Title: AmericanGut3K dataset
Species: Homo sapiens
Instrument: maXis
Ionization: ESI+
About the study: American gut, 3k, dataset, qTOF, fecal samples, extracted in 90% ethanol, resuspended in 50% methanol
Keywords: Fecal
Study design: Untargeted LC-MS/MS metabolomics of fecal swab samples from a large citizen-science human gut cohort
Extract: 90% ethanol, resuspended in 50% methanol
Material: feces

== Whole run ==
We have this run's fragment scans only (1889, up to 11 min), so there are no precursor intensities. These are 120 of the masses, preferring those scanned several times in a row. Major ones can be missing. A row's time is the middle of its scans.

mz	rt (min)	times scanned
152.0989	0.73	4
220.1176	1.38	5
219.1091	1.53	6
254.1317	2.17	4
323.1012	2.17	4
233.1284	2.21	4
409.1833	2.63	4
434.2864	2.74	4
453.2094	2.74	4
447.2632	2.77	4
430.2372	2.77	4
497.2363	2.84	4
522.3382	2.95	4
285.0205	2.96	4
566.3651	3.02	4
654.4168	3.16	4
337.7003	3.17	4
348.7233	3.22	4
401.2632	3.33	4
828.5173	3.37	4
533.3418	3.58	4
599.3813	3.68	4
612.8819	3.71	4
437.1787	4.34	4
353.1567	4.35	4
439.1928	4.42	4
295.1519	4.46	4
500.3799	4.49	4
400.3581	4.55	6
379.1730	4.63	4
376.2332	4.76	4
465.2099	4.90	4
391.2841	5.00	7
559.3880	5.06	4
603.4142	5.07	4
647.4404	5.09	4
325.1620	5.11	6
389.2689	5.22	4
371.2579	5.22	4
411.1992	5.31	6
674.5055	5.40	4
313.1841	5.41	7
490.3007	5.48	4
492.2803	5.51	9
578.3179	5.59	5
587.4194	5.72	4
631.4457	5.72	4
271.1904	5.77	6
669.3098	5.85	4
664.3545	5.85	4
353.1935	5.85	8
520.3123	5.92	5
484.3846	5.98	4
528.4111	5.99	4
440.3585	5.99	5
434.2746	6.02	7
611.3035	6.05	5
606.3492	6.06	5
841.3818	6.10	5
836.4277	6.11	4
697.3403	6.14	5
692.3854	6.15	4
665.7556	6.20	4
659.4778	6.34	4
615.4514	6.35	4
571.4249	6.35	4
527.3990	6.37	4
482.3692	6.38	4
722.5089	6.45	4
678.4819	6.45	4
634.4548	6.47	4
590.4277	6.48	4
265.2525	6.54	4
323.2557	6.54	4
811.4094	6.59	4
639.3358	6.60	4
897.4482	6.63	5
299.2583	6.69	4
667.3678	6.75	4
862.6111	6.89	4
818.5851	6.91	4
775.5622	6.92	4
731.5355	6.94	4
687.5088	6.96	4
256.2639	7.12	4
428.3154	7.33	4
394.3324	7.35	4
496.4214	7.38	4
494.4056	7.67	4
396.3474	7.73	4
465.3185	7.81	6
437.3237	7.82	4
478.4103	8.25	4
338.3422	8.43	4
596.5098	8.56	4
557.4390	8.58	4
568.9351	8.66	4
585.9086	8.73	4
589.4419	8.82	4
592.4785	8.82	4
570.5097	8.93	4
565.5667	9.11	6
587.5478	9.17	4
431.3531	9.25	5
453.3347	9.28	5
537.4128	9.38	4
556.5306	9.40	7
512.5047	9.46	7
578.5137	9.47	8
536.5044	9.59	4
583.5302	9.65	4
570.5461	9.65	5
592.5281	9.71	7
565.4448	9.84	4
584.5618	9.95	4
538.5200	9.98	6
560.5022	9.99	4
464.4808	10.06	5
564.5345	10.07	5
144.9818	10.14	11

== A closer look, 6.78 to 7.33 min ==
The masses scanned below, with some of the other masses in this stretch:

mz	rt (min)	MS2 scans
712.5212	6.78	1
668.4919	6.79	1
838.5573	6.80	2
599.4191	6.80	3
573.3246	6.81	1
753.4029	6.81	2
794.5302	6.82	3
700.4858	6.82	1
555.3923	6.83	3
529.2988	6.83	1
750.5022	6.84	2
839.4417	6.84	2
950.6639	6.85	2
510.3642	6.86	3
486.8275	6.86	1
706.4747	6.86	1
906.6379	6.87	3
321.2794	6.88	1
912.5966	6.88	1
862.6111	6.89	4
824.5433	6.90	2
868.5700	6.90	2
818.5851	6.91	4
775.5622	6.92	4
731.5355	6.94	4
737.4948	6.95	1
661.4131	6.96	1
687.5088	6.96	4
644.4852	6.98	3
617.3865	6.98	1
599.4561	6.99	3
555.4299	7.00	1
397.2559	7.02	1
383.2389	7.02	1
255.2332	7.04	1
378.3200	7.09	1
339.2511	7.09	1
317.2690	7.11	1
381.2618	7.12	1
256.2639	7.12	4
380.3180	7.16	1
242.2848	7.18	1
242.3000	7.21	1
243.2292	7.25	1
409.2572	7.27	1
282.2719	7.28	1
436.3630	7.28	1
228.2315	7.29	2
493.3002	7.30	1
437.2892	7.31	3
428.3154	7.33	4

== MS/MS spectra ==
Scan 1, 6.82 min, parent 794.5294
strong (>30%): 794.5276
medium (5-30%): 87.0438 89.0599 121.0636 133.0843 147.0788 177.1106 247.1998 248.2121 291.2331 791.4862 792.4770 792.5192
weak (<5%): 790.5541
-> Small ions: 89.0599 C4H9O2+, 87.0438 C4H7O2+. Commonly read as 89.0599 (polyethylene glycol unit), though other structures fit. No formula scored well. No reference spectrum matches.

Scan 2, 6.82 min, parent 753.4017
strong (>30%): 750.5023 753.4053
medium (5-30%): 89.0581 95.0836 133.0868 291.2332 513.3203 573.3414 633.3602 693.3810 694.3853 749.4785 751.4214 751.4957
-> Mass differences fit C2H4O2 to 693.3810. No formula scored well. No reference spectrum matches.

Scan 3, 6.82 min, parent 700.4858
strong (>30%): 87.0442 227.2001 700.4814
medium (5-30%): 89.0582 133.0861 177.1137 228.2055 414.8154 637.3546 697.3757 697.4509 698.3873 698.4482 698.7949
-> The ion is C34H70NO13+. This scan alone may not settle the call.
Annotated peaks:
700.4814 = C34H70NO13+ (precursor)
227.2001 = C14H27O2+
133.0861 = C6H13O3+
87.0442 = C4H7O2+

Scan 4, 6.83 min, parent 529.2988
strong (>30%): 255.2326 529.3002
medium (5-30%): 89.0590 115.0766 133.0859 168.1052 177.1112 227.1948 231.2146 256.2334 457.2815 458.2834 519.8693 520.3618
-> Small ions: 133.0859 C6H13O3+, 89.0590 C4H9O2+. Commonly read as 133.0859 (polyethylene glycol unit), 89.0590 (polyethylene glycol unit), though other structures fit. No formula scored well. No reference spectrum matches.

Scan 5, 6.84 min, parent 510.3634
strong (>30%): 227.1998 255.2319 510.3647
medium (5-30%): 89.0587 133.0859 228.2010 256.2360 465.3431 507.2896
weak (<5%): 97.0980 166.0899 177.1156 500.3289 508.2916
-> Tentative composition C25H52NO9+.
Annotated peaks:
510.3647 = C25H52NO9+ (precursor)
465.3431 = C24H49O8+ (CH3NO lost)
255.2319 = C16H31O2+
227.1998 = C14H27O2+
133.0859 = C6H13O3+
89.0587 = C4H9O2+
Chance of each structure for C25H48O9 [M+NH4]+:
CCCCCCCCCCCC(=O)OCCOCCOCCOCCOCCOCC(=O)OC (42%)
CCCCCCCCCCCC(=O)OCCOCCOCCOCCOCCOCCC(=O)O (12%)
something else (46%)

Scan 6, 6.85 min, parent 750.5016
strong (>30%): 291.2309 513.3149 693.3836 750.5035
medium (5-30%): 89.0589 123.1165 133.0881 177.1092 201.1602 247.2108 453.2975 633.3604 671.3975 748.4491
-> Small ions: 123.1165 C9H15+, 89.0589 C4H9O2+. Commonly read as 89.0589 (polyethylene glycol unit), though other structures fit. No formula scored well. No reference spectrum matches.

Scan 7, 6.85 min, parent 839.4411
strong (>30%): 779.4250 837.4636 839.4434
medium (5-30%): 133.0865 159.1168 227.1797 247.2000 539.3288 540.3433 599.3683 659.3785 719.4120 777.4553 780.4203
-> Tentative composition C41H68NaO16+. This scan alone may not settle the call.

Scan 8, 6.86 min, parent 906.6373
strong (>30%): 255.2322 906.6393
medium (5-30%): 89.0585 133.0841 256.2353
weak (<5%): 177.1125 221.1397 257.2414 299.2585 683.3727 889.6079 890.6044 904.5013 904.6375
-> Likely CCCCCCCCCCCCCC(=O)OCCOCCOCCOCCOCCOCCOCCOCCOCCOCCOCCOCCOCCOCCOCCO or a close isomer (C44H88O17, [M+NH4]+). Class: Fatty Acyls.
Annotated peaks:
906.6393 = C44H92NO17+ (precursor)
255.2322 = C16H31O2+
89.0585 = C4H9O2+

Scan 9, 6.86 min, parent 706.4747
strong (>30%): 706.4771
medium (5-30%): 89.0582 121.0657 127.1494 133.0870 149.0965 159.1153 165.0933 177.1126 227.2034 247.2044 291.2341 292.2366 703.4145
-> Tentative composition C36H68NO12+. The call may need more than this one scan.

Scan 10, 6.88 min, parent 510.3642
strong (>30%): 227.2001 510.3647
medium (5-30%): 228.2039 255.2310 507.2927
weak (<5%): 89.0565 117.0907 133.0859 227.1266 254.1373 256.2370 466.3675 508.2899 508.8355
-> Tentative composition C25H52NO9+.
Annotated peaks:
510.3647 = C25H52NO9+ (precursor)
255.2310 = C16H31O2+
227.2001 = C14H27O2+
Chance of each structure for C25H48O9 [M+NH4]+:
CCCCCCCCCCCC(=O)OCCOCCOCCOCCOCCOCC(=O)OC (42%)
CCCCCCCCCCCC(=O)OCCOCCOCCOCCOCCOCCC(=O)O (12%)
something else (46%)

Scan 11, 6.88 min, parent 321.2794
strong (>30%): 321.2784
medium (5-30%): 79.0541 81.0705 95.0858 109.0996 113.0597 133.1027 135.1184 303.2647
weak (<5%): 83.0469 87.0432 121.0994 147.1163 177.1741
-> The ion is C21H37O2+.

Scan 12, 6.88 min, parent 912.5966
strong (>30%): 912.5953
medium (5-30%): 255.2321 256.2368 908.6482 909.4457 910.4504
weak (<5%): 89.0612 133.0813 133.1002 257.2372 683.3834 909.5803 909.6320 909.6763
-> Tentative composition C49H87NO12P+. This scan alone may not settle the call.

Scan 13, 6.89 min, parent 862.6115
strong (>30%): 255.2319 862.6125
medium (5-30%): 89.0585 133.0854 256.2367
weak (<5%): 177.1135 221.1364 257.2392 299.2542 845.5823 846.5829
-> Likely CCCCCCCCCCCCCC(=O)OCCOCCOCCOCCOCCOCCOCCOCCOCCOCCOCCOCCOCCOCCO or a close isomer (C42H84O16, [M+NH4]+).
Annotated peaks:
862.6125 = C42H88NO16+ (precursor)
845.5823 = C42H85O16+ (NH3 lost)
255.2319 = C16H31O2+
133.0854 = C6H13O3+
89.0585 = C4H9O2+

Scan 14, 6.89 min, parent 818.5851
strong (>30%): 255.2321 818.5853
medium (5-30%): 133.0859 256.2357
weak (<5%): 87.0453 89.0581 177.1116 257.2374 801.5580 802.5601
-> Likely CCCCCCCCCCCCCC(=O)OCCOCCOCCOCCOCCOCCOCCOCCOCCOCCOCCOCCOCCO or a close isomer (C40H80O15, [M+NH4]+). Class: Fatty Acyls.
Annotated peaks:
818.5853 = C40H84NO15+ (precursor)
255.2321 = C16H31O2+
133.0859 = C6H13O3+

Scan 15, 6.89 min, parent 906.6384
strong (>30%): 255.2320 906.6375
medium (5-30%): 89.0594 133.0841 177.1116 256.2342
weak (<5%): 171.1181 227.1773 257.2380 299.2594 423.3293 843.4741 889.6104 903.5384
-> Likely CCCCCCCCCCCCCC(=O)OCCOCCOCCOCCOCCOCCOCCOCCOCCOCCOCCOCCOCCOCCOCCO or a close isomer (C44H88O17, [M+NH4]+).
Annotated peaks:
906.6375 = C44H92NO17+ (precursor)
255.2320 = C16H31O2+
89.0594 = C4H9O2+

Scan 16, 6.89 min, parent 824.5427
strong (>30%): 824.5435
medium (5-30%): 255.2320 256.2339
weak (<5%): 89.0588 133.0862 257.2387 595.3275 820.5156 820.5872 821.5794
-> Small ions: 133.0862 C6H13O3+, 89.0588 C4H9O2+. Commonly read as 133.0862 (polyethylene glycol unit), 89.0588 (polyethylene glycol unit), though other structures fit. No formula scored well. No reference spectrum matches.

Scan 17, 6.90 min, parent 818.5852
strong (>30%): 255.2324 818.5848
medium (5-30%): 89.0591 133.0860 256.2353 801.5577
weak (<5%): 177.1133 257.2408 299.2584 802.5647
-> Likely CCCCCCCCCCCCCC(=O)OCCOCCOCCOCCOCCOCCOCCOCCOCCOCCOCCOCCOCCO or a close isomer (C40H80O15, [M+NH4]+). Class: Fatty Acyls.
Annotated peaks:
818.5848 = C40H84NO15+ (precursor)
801.5577 = C40H81O15+ (NH3 lost)
255.2324 = C16H31O2+
133.0860 = C6H13O3+
89.0591 = C4H9O2+

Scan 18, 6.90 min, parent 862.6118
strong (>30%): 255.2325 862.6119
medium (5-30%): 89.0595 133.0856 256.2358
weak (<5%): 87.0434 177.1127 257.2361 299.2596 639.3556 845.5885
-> Likely CCCCCCCCCCCCCC(=O)OCCOCCOCCOCCOCCOCCOCCOCCOCCOCCOCCOCCOCCOCCO or a close isomer (C42H84O16, [M+NH4]+). Class: Fatty Acyls.
Annotated peaks:
862.6119 = C42H88NO16+ (precursor)
255.2325 = C16H31O2+
133.0856 = C6H13O3+
89.0595 = C4H9O2+

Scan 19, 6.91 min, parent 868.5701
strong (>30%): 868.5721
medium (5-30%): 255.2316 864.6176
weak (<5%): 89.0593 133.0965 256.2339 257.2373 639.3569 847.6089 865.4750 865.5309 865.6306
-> Small ions: 133.0965 C5H13N2O2+, 89.0593 C4H9O2+. No formula scored well. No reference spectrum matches.

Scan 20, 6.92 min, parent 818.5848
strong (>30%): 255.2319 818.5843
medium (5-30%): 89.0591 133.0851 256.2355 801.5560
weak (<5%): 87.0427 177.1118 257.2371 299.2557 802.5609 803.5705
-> Likely CCCCCCCCCCCCCC(=O)OCCOCCOCCOCCOCCOCCOCCOCCOCCOCCOCCOCCOCCO or a close isomer (C40H80O15, [M+NH4]+). Class: Fatty Acyls.
Annotated peaks:
818.5843 = C40H84NO15+ (precursor)
801.5560 = C40H81O15+ (NH3 lost)
255.2319 = C16H31O2+
133.0851 = C6H13O3+
89.0591 = C4H9O2+

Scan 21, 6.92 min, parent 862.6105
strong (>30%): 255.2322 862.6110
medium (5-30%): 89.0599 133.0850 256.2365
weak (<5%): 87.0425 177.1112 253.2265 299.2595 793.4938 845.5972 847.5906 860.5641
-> Likely CCCCCCCCCCCCCC(=O)OCCOCCOCCOCCOCCOCCOCCOCCOCCOCCOCCOCCOCCOCCO or a close isomer (C42H84O16, [M+NH4]+). Class: Fatty Acyls.
Annotated peaks:
862.6110 = C42H88NO16+ (precursor)
255.2322 = C16H31O2+
133.0850 = C6H13O3+
89.0599 = C4H9O2+

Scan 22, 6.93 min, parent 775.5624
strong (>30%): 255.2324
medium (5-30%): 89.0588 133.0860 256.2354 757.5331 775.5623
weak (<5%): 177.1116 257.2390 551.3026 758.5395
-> Small ions: 133.0860 C6H13O3+, 89.0588 C4H9O2+. No formula scored well. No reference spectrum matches.

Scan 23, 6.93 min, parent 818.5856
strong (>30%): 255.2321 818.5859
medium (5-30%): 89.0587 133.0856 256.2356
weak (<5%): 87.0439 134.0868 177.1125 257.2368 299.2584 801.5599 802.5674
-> Likely CCCCCCCCCCCCCC(=O)OCCOCCOCCOCCOCCOCCOCCOCCOCCOCCOCCOCCOCCO or a close isomer (C40H80O15, [M+NH4]+). Class: Fatty Acyls.
Annotated peaks:
818.5859 = C40H84NO15+ (precursor)
255.2321 = C16H31O2+
133.0856 = C6H13O3+
89.0587 = C4H9O2+

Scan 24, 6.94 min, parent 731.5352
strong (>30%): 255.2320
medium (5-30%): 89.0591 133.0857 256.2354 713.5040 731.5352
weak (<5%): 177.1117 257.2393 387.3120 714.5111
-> Tentative composition C37H77O13+. What was isolated is the M+2 isotope of that ion.

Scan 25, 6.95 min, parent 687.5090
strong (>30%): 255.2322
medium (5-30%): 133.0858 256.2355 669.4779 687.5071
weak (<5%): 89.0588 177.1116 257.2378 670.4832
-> Tentative composition C35H73O12+. What was isolated is the M+2 isotope of that ion.

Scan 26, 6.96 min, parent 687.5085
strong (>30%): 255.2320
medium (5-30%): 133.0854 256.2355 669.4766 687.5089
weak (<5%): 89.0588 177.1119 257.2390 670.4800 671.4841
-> C35H73O12+; most likely C35H72O12 as [M+H]+. No structure assigned. What was isolated is the M+2 isotope of that ion.

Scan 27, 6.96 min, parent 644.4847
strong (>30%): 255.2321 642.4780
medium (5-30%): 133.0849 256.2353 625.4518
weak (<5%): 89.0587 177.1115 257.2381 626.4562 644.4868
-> Tentative composition C34H71KNO7+. This ion alone may not settle the call.
Annotated peaks:
644.4868 = C34H71KNO7+ (precursor)
255.2321 = C16H31O2+

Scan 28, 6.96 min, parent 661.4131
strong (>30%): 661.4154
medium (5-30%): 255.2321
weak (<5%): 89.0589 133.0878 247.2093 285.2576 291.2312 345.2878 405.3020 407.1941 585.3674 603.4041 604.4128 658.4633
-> Tentative composition C32H62NaO12+. This scan alone may not settle the call.

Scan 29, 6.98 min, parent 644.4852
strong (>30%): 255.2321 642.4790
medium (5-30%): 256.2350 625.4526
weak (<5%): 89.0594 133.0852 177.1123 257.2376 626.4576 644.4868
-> Tentative composition C34H71KNO7+. This ion alone may not settle the call.
Annotated peaks:
644.4868 = C34H71KNO7+ (precursor)
255.2321 = C16H31O2+

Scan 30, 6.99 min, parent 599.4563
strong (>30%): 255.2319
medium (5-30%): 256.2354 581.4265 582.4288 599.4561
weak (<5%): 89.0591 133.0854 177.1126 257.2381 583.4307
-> Tentative composition C40H59N2O2+. The call may need more than this one scan.
Annotated peaks:
599.4561 = C40H59N2O2+ (precursor)
255.2319 = C16H31O2+

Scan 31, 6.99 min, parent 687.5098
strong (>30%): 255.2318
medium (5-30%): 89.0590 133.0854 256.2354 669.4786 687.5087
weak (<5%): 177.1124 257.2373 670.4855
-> Tentative composition C35H73O12+. What was isolated is the M+2 isotope of that ion.

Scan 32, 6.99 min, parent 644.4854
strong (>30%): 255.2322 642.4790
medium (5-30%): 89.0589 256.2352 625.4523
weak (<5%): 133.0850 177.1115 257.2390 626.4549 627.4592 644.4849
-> Tentative composition C34H71KNO7+. This ion alone may not settle the call.
Annotated peaks:
255.2322 = C16H31O2+

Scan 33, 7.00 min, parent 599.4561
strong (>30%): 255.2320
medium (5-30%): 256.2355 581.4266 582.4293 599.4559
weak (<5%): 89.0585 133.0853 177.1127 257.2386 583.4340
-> Tentative composition C40H59N2O2+. The call may need more than this one scan.
Annotated peaks:
599.4559 = C40H59N2O2+ (precursor)
255.2320 = C16H31O2+

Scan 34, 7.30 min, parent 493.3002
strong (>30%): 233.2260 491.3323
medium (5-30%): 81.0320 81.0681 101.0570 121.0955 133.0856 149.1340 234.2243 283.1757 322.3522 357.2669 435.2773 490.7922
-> No formula scored well. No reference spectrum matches.

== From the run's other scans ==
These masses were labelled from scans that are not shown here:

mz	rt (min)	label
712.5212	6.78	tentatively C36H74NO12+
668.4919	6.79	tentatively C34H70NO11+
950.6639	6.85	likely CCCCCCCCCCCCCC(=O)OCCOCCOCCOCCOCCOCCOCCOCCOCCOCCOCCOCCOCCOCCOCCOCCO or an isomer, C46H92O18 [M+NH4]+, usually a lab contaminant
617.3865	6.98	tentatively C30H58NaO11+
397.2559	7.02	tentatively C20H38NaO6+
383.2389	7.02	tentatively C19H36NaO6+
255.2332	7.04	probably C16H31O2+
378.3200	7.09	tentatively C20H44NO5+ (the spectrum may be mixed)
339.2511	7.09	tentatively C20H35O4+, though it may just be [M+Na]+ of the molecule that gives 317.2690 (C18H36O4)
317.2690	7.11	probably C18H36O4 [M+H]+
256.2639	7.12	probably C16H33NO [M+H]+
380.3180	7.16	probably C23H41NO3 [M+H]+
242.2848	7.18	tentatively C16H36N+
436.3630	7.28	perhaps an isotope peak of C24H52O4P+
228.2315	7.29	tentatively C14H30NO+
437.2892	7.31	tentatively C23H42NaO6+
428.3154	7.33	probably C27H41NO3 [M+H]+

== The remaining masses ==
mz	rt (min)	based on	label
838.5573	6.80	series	likely an ethoxylated polymer, in a series with steps of C2H4O
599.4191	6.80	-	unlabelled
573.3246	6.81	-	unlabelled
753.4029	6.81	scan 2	unlabelled
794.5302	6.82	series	likely an ethoxylated polymer, in a series with steps of C2H4O
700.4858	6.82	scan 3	probably C34H70NO13+
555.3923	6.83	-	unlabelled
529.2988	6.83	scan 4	unlabelled
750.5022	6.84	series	likely an ethoxylated polymer, in a series with steps of C2H4O
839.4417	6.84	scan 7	tentatively C41H68NaO16+
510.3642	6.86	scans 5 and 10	tentatively C25H52NO9+
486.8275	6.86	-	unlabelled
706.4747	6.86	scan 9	tentatively C36H68NO12+, in a PEG-type series, so probably a contaminant
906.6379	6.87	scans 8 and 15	likely CCCCCCCCCCCCCC(=O)OCCOCCOCCOCCOCCOCCOCCOCCOCCOCCOCCOCCOCCOCCOCCO or an isomer, C44H88O17 [M+NH4]+, usually a lab contaminant
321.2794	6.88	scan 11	probably C21H37O2+
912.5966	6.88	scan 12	tentatively C49H87NO12P+
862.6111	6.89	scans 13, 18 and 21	likely CCCCCCCCCCCCCC(=O)OCCOCCOCCOCCOCCOCCOCCOCCOCCOCCOCCOCCOCCOCCO or an isomer, C42H84O16 [M+NH4]+, usually a lab contaminant
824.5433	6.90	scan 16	unlabelled
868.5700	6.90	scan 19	unlabelled
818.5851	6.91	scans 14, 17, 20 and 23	likely CCCCCCCCCCCCCC(=O)OCCOCCOCCOCCOCCOCCOCCOCCOCCOCCOCCOCCOCCO or an isomer, C40H80O15 [M+NH4]+, usually a lab contaminant
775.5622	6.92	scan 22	unlabelled
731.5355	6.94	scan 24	perhaps an isotope peak of C37H77O13+
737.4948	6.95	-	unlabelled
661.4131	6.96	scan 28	tentatively C32H62NaO12+
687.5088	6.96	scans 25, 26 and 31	perhaps an isotope peak of C35H73O12+
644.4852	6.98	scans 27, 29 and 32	tentatively C34H71KNO7+
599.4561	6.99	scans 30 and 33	tentatively C40H59N2O2+
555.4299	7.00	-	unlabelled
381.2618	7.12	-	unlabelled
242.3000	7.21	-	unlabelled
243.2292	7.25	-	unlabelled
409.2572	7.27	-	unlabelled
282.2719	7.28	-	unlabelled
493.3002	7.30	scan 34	unlabelled